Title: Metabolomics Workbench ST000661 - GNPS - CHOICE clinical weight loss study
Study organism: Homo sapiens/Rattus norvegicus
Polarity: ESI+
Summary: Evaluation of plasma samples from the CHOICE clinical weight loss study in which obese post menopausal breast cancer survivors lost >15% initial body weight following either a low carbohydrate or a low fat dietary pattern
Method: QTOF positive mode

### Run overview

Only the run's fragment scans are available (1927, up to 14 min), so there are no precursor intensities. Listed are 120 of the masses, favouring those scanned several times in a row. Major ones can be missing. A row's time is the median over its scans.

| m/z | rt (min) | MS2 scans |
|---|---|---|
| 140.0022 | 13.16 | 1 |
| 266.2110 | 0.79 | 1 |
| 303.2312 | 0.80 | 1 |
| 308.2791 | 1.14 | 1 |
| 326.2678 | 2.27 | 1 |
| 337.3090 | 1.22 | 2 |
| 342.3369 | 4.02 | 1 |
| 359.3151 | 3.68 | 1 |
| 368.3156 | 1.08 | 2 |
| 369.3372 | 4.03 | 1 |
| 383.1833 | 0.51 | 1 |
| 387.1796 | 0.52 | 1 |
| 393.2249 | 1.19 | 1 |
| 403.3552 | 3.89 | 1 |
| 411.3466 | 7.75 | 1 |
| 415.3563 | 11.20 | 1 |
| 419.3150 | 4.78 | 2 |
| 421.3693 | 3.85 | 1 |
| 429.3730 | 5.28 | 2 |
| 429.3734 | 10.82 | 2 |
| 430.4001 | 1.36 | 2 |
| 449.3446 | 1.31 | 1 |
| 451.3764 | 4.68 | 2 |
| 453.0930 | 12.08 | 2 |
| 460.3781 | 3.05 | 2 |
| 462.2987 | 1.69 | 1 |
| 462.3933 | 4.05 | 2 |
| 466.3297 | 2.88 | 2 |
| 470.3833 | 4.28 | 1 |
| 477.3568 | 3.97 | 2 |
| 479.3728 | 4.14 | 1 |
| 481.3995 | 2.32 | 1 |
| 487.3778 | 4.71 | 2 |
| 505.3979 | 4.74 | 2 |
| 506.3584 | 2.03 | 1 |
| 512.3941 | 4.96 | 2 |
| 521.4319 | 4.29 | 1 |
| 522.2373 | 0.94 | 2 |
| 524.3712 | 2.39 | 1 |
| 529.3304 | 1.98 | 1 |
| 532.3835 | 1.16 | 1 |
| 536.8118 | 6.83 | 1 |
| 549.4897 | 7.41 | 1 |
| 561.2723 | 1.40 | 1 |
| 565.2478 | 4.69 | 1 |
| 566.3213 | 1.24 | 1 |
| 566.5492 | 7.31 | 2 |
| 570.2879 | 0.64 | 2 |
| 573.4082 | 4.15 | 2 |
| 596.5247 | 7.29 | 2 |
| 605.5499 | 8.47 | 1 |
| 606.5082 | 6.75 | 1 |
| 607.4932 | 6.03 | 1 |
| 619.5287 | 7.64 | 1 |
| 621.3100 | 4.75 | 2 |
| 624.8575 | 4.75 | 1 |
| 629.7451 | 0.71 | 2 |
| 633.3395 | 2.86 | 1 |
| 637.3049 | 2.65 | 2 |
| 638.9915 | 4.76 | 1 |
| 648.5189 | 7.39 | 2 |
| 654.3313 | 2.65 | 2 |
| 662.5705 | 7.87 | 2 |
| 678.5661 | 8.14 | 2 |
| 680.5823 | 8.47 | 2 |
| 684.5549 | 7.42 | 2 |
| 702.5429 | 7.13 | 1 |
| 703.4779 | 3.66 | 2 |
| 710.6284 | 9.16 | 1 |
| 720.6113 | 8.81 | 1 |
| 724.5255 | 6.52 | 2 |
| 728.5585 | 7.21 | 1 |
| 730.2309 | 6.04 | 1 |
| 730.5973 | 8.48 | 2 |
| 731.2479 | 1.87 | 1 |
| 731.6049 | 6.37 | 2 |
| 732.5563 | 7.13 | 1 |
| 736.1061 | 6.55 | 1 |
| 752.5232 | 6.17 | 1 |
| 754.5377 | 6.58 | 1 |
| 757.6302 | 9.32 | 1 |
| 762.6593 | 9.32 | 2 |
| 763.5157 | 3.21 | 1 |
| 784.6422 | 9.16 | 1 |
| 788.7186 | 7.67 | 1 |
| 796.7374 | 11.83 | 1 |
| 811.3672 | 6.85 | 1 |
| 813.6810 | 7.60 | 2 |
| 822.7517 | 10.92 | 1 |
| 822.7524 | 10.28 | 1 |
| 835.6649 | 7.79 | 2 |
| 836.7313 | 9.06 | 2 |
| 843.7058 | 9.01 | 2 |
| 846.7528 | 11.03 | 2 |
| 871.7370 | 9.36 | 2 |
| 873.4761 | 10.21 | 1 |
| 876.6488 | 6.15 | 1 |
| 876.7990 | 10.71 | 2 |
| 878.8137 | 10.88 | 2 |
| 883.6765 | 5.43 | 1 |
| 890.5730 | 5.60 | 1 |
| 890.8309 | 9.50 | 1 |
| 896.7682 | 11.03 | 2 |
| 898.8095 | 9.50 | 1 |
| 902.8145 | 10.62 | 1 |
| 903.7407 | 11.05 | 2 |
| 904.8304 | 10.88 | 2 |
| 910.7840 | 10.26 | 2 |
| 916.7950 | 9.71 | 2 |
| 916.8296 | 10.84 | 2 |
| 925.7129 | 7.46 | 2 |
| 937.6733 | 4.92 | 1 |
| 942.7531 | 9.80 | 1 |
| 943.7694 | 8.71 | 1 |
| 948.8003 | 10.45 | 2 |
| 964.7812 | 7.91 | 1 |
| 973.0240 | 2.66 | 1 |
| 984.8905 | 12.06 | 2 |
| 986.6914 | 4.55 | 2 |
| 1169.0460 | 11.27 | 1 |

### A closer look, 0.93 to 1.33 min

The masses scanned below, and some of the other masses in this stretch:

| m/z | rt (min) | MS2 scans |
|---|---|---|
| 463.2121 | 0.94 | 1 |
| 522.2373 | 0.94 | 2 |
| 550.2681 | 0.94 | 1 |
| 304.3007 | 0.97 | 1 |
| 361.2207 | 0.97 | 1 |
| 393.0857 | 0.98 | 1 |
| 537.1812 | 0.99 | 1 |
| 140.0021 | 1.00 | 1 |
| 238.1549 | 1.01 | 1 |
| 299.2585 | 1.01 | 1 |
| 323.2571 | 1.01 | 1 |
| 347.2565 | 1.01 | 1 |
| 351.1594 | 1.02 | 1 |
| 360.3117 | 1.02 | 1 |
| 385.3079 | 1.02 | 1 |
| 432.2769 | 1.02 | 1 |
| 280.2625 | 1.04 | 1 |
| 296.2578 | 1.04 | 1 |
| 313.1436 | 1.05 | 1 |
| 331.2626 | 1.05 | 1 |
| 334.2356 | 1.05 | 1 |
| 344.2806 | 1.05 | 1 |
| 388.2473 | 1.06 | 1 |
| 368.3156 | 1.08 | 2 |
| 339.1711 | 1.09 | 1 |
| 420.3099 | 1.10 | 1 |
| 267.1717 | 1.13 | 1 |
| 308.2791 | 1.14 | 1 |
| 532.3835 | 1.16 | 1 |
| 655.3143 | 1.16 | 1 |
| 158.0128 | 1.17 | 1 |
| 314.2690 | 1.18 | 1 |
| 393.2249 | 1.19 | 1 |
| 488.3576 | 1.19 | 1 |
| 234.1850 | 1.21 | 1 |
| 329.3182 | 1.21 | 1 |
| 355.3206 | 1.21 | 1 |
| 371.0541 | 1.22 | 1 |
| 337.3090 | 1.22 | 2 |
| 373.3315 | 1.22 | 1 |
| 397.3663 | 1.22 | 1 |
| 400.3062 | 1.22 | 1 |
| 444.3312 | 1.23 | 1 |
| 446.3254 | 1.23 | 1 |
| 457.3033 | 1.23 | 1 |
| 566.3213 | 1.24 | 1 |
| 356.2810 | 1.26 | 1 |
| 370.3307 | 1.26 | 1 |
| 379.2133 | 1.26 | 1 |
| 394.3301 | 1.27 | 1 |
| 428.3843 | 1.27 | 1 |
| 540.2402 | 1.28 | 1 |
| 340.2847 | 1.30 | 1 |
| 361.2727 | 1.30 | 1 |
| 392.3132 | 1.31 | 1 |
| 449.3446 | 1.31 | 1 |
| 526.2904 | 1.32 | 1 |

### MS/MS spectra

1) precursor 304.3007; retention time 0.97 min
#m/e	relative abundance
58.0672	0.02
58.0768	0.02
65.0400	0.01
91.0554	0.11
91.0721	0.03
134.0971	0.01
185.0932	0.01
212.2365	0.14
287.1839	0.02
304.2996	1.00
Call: Ion formula C21H38N+; adduct and structure open. (p = 0.91). Class: Benzene and substituted derivatives.
Assigned peaks: 91.0554 C7H7+; 134.0971 C9H12N+; 212.2365 C14H30N+ (loss of C7H8); 304.2996 C21H38N+ precursor

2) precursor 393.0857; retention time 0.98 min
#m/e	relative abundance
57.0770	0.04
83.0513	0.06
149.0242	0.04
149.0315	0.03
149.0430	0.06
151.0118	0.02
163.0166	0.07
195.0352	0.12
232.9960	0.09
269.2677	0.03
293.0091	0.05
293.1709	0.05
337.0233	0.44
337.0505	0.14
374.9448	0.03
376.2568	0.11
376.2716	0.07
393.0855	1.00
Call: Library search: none. Ranked ion formulas (unconfirmed): C16H17N4O6S+, score 0.49. Losses from the precursor: C4H8 to 337.0233.

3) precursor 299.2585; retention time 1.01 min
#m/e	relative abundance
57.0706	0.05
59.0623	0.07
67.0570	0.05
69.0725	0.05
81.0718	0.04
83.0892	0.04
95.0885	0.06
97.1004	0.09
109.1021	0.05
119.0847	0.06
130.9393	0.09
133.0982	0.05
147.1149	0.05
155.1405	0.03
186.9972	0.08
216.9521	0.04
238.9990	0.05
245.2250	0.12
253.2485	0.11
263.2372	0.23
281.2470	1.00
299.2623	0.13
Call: Ion C18H35O3+, likely [M+H]+ of C18H34O3; structure open. This scan alone may not settle the call. (p = 0.84).
Candidates, with the chance of each: 10-Oxooctadecanoic acid, CCCCCCCCC(=O)CCCCCCCCC(=O)O as [M+H]+, p=6%; 12-Oxooctadecanoic acid, CCCCCCC(=O)CCCCCCCCCCC(=O)O as [M+H]+, p=3%; 9,10-Dihydroxystearic acid, CCCCCCCCC(O)C(O)CCCCCCCC(=O)O as [M+H-H2O]+, p=3%; none of these, p=88%
Assigned peaks: 57.0706 C4H9+; 97.1004 C7H13+; 109.1021 C8H13+; 263.2372 C18H31O+ (loss of 2 H2O); 281.2470 C18H33O2+ (loss of H2O)

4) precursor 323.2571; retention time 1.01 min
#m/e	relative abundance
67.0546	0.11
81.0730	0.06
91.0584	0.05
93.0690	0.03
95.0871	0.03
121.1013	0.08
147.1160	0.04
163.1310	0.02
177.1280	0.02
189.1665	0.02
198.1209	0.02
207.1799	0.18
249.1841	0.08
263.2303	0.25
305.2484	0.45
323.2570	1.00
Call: Ion formula C20H35O3+; adduct and structure open. (p = 0.96).
Assigned peaks: 67.0546 C5H7+; 121.1013 C9H13+; 177.1280 C12H17O+; 249.1841 C16H25O2+ (loss of C4H10O); 305.2484 C20H33O2+ (loss of H2O); 323.2570 C20H35O3+ precursor

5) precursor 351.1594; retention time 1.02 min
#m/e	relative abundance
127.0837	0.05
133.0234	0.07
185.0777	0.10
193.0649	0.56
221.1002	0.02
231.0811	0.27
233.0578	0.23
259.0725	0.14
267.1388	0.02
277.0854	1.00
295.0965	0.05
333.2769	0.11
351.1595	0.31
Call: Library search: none. Ranked ion formulas (unconfirmed): C22H23O4+, score 0.69. Under C22H23O4+: fragment formulas: 295.0965 C18H15O4+, 277.0854 C18H13O3+, 231.0811 C17H11O+, 193.0649 C14H9O+.

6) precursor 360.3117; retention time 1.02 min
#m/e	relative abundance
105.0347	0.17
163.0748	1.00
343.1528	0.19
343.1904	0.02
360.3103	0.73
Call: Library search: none. Ranked ion formulas (unconfirmed): C20H42NO4+, score 0.27.

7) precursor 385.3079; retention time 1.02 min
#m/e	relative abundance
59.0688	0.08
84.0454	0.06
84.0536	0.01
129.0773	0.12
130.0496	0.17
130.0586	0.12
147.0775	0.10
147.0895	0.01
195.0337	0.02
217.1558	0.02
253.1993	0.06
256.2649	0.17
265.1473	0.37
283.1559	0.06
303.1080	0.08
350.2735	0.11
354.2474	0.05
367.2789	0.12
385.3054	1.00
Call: Best ion formula, uncertain: C21H41N2O4+. This scan alone may not settle the call.

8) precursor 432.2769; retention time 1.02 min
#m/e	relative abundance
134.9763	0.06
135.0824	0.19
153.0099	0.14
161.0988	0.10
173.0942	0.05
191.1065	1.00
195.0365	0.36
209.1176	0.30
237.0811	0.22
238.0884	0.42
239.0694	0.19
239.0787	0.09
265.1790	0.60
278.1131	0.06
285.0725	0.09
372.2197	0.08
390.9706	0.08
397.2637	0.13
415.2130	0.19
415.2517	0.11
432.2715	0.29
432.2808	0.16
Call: Ion C25H38NO5+, likely [M+NH4]+ of C25H34O5; structure open. (p = 0.96). Class: Benzene and substituted derivatives.
Assigned peaks: 191.1065 C12H15O2+; 209.1176 C12H17O3+; 265.1790 C16H25O3+; 397.2637 C25H35NO3+•; 432.2715 C25H38NO5+ precursor

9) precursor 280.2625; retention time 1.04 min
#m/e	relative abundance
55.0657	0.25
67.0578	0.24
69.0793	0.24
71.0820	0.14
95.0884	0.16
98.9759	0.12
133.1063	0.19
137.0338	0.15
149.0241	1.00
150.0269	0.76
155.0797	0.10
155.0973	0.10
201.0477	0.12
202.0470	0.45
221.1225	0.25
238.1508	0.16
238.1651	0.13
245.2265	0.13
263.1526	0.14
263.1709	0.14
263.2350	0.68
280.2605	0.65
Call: Best ion formula, uncertain: C18H34NO+.

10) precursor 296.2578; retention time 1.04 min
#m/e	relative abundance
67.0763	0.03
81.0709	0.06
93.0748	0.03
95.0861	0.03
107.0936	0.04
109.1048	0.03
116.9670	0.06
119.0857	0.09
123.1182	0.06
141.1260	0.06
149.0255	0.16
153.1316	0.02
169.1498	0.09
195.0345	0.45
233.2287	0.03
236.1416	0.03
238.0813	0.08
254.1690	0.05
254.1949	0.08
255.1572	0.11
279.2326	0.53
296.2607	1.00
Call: Ion formula C18H34NO2+; adduct and structure open.

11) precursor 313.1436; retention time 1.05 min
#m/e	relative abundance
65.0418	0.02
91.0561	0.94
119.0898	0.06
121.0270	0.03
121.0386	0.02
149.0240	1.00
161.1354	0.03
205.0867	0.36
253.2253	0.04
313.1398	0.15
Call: Likely Benzyl butyl phthalate, CCCCOC(=O)c1ccccc1C(=O)OCc1ccccc1 or a close isomer (C19H20O4, [M+H]+). (p = 0.80). Class: Benzene and substituted derivatives. This scan alone may not settle the call.
Assigned peaks: 149.0240 C8H5O3+; 205.0867 C12H13O3+

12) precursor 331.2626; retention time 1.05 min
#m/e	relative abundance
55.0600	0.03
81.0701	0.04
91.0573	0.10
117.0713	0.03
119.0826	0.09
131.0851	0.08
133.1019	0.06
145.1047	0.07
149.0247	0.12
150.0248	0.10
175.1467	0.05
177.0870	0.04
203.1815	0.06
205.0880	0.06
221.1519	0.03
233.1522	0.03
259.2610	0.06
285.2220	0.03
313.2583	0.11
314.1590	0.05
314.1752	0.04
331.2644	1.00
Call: Ion formula C22H35O2+; adduct and structure open.

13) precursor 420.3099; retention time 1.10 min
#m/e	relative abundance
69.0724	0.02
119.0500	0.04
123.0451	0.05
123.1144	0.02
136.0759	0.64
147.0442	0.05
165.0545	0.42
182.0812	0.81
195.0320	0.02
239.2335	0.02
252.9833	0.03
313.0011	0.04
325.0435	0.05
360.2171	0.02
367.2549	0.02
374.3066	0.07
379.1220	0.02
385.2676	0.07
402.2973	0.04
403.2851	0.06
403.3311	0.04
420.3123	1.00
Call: Ion formula C25H42NO4+; adduct and structure open. (p = 1.00). Class: Carboxylic acids and derivatives.
Assigned peaks: 119.0500 C8H7O+; 123.0451 C7H7O2+; 136.0759 C8H10NO+; 147.0442 C9H7O2+; 165.0545 C9H9O3+; 182.0812 C9H12NO3+; 374.3066 C24H40NO2+ (loss of CH2O2); 403.2851 C25H39O4+ (loss of NH3); 420.3123 C25H42NO4+ precursor

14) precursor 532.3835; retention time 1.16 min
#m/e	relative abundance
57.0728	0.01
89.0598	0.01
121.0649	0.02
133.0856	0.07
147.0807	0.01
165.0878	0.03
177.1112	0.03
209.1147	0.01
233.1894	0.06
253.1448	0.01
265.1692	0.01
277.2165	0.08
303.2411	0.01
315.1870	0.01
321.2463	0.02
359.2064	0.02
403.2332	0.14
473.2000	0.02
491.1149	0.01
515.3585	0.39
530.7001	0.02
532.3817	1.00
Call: Likely CC(C)(C)CC(C)(C)c1ccc(OCCOCCOCCOCCOCCOCCOCCO)cc1 (C28H50O8, [M+NH4]+). (p = 0.73). Class: Benzene and substituted derivatives.
Candidates for C28H50O8 [M+NH4]+, with the chance of each: CC(C)(C)CC(C)(C)c1ccc(OCCOCCOCCOCCOCCOCCOCCO)cc1, p=73%; CCCCCC(C)(C)c1ccc(OCCOCCOCCOCCOCCOCCOCCO)cc1, p=3%; none of these, p=24%
Assigned peaks: 121.0649 C8H9O+; 233.1894 C16H25O+ (piece *CCOc1ccc(C(C)(C)CC(C)(C)C)cc1); 277.2165 C18H29O2+ (piece *CCOCCOc1ccc(C(C)(C)CC(C)(C)C)cc1); 359.2064 C18H31O7+; 403.2332 C20H35O8+ (piece *c1ccc(OCCOCCOCCOCCOCCOCCOCCO)cc1); 515.3585 C28H51O8+ (loss of NH3); 532.3817 C28H54NO8+ precursor

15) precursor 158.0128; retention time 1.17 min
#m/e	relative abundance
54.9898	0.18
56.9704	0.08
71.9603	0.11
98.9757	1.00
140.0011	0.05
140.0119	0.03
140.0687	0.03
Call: Reads as inorganic or metal-containing ion. (p = 0.80)

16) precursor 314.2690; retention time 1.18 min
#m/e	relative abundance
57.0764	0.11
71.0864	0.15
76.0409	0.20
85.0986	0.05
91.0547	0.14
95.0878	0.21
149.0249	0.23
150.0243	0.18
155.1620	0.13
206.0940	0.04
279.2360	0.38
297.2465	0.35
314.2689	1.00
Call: Best ion formula, uncertain: C18H36NO3+.

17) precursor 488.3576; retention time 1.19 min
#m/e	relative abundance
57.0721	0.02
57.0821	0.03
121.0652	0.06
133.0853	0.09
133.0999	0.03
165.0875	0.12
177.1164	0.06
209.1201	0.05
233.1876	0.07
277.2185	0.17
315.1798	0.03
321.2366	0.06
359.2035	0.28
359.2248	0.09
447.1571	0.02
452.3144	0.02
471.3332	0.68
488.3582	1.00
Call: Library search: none. Formula: undetermined. Losses from the precursor: NH3 to 471.3332. Low-mass fragments fit 121.0652 C8H9O+.

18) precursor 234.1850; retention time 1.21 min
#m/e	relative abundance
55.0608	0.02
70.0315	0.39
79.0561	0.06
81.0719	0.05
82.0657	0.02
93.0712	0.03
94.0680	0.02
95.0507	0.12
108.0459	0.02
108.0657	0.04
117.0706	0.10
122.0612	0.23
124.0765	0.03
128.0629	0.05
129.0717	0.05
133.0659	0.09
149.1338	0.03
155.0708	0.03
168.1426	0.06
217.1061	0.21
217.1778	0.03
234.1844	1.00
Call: Best ion formula, uncertain: C15H24NO+. This scan alone may not settle the call.

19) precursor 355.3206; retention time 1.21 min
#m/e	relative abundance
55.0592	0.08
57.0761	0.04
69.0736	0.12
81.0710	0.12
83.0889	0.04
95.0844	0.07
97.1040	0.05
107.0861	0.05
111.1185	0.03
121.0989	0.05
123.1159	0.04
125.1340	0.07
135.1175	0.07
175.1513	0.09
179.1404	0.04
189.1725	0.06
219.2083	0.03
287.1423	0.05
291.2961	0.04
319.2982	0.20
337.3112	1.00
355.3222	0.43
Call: Best ion formula, uncertain: C22H43O3+. Another ion of the same compound would help confirm this. (p = 0.84).
Assigned peaks: 81.0710 C6H9+; 107.0861 C8H11+; 135.1175 C10H15+; 337.3112 C22H41O2+ (loss of H2O); 355.3222 C22H43O3+ precursor

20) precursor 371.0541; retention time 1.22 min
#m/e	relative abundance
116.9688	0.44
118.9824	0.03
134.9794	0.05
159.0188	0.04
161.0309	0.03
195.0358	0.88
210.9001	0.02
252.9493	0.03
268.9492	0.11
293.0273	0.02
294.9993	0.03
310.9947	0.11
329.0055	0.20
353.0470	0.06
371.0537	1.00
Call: Reads as metal adduct ion. (p = 0.78)

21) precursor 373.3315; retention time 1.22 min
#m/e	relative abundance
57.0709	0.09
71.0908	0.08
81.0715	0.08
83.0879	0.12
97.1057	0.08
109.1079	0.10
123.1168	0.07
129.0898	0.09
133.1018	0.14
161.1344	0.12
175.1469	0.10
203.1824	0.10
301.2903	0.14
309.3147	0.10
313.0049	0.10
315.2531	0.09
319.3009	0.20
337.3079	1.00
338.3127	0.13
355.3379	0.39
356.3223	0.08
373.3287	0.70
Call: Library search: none. Formula: undetermined. Losses from the precursor: 3 H2O to 319.3009. Low-mass fragments fit 133.1018 C10H13+, 123.1168 C9H15+, 57.0709 C4H9+.

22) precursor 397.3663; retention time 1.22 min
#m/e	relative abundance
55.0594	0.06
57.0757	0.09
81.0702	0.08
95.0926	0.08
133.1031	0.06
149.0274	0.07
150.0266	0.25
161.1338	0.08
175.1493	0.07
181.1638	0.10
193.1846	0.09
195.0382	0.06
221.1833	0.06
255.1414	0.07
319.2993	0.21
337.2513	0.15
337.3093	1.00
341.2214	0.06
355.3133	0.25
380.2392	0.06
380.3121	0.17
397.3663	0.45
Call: Best ion formula, uncertain: C25H49O3+. (p = 0.80).
Candidates for C25H48O3 [M+H]+, with the chance of each: CCCCCCCCC(CCC1CCC2OC2C1)C(C)(OCCC)OCCC, p=6%; 3-(4,4-dipropoxytridecyl)-7-oxabicyclo[4.1.0]heptane, CCCCCCCCCC(CCCC1CCC2OC2C1)(OCCC)OCCC, p=4%; CCCCCCCCC(CCC1CCC2OC2C1)C(C)(OC(C)C)OC(C)C, p=3%; none of these, p=87%
Assigned peaks: 81.0702 C6H9+; 175.1493 C13H19+; 319.2993 C22H39O+; 337.3093 C22H41O2+ (loss of C3H8O); 397.3663 C25H49O3+ precursor

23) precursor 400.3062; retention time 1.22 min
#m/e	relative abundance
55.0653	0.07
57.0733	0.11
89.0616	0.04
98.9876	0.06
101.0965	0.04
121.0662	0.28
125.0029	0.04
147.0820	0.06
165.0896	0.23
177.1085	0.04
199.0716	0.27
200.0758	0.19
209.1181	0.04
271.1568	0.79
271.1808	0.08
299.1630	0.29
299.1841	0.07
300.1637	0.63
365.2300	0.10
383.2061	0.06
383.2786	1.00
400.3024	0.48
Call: Best ion formula, uncertain: C22H42NO5+. This scan alone may not settle the call.

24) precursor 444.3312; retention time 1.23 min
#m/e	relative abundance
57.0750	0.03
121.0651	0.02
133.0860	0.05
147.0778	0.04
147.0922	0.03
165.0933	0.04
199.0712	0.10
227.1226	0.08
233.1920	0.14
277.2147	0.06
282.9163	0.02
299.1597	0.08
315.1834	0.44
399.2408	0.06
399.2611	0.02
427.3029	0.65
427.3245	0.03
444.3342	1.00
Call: Ion formula C24H46NO6+; adduct and structure open. This scan alone may not settle the call.

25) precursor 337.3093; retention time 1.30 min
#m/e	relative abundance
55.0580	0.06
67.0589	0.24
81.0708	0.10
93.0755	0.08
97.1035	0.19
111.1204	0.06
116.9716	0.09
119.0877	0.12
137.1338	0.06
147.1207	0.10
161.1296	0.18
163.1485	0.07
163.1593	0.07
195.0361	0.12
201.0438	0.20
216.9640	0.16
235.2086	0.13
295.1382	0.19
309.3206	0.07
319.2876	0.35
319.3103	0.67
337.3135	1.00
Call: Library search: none. Formula: undetermined. Low-mass fragments fit 163.1485 C12H19+, 81.0708 C6H9+.

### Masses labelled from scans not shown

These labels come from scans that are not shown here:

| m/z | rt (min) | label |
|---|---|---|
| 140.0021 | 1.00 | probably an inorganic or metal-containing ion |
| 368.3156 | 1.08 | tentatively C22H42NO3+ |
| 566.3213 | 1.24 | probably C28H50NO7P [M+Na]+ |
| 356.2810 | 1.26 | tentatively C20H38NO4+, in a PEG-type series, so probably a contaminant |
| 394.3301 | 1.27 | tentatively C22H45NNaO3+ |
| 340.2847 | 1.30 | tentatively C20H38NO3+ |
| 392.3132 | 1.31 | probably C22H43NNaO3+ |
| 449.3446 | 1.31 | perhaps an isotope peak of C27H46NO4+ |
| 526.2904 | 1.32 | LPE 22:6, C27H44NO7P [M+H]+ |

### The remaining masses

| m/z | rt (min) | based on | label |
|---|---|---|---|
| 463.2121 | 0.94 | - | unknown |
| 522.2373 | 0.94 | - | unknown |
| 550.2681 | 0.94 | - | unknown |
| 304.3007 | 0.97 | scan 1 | C21H38N+ |
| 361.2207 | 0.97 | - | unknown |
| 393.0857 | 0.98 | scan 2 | unknown |
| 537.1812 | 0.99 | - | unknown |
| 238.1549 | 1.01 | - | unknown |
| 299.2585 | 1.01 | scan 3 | probably C18H34O3 [M+H]+ |
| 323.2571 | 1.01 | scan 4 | C20H35O3+ |
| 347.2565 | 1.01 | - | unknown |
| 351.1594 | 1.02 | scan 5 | unknown |
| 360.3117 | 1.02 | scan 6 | unknown |
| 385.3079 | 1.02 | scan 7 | tentatively C21H41N2O4+ |
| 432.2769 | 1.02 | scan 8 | probably C25H34O5 [M+NH4]+ |
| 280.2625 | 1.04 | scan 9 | tentatively C18H34NO+ |
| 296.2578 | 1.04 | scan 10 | probably C18H34NO2+ |
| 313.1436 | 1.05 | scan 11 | likely Benzyl butyl phthalate or an isomer, C19H20O4 [M+H]+, usually a lab contaminant |
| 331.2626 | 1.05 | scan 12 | probably C22H35O2+ |
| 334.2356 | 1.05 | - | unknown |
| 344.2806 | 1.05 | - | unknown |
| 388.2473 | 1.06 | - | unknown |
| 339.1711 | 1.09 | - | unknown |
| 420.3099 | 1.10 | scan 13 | C25H42NO4+ |
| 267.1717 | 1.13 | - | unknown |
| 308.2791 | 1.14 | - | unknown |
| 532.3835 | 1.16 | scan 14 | likely CC(C)(C)CC(C)(C)c1ccc(OCCOCCOCCOCCOCCOCCOCCO)cc1, C28H50O8 [M+NH4]+, usually a lab contaminant |
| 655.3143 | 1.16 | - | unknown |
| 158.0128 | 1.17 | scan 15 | probably an inorganic or metal-containing ion |
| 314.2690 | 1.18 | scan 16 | tentatively C18H36NO3+ |
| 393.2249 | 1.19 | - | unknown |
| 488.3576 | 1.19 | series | likely a PEG-type polymer or detergent, one of a series 44.026 Da apart in neutral mass |
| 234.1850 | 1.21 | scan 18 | tentatively C15H24NO+ |
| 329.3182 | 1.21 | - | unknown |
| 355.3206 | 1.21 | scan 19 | tentatively C22H43O3+ |
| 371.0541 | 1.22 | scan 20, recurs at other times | probably a metal adduct ion (perhaps background, or a peak's tail) |
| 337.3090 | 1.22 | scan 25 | unknown |
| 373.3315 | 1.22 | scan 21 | unknown |
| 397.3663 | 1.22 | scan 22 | tentatively C25H49O3+ |
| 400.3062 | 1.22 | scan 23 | tentatively C22H42NO5+, in a PEG-type series, so probably a contaminant |
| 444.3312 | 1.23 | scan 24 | probably C24H46NO6+, in a PEG-type series, so probably a contaminant |
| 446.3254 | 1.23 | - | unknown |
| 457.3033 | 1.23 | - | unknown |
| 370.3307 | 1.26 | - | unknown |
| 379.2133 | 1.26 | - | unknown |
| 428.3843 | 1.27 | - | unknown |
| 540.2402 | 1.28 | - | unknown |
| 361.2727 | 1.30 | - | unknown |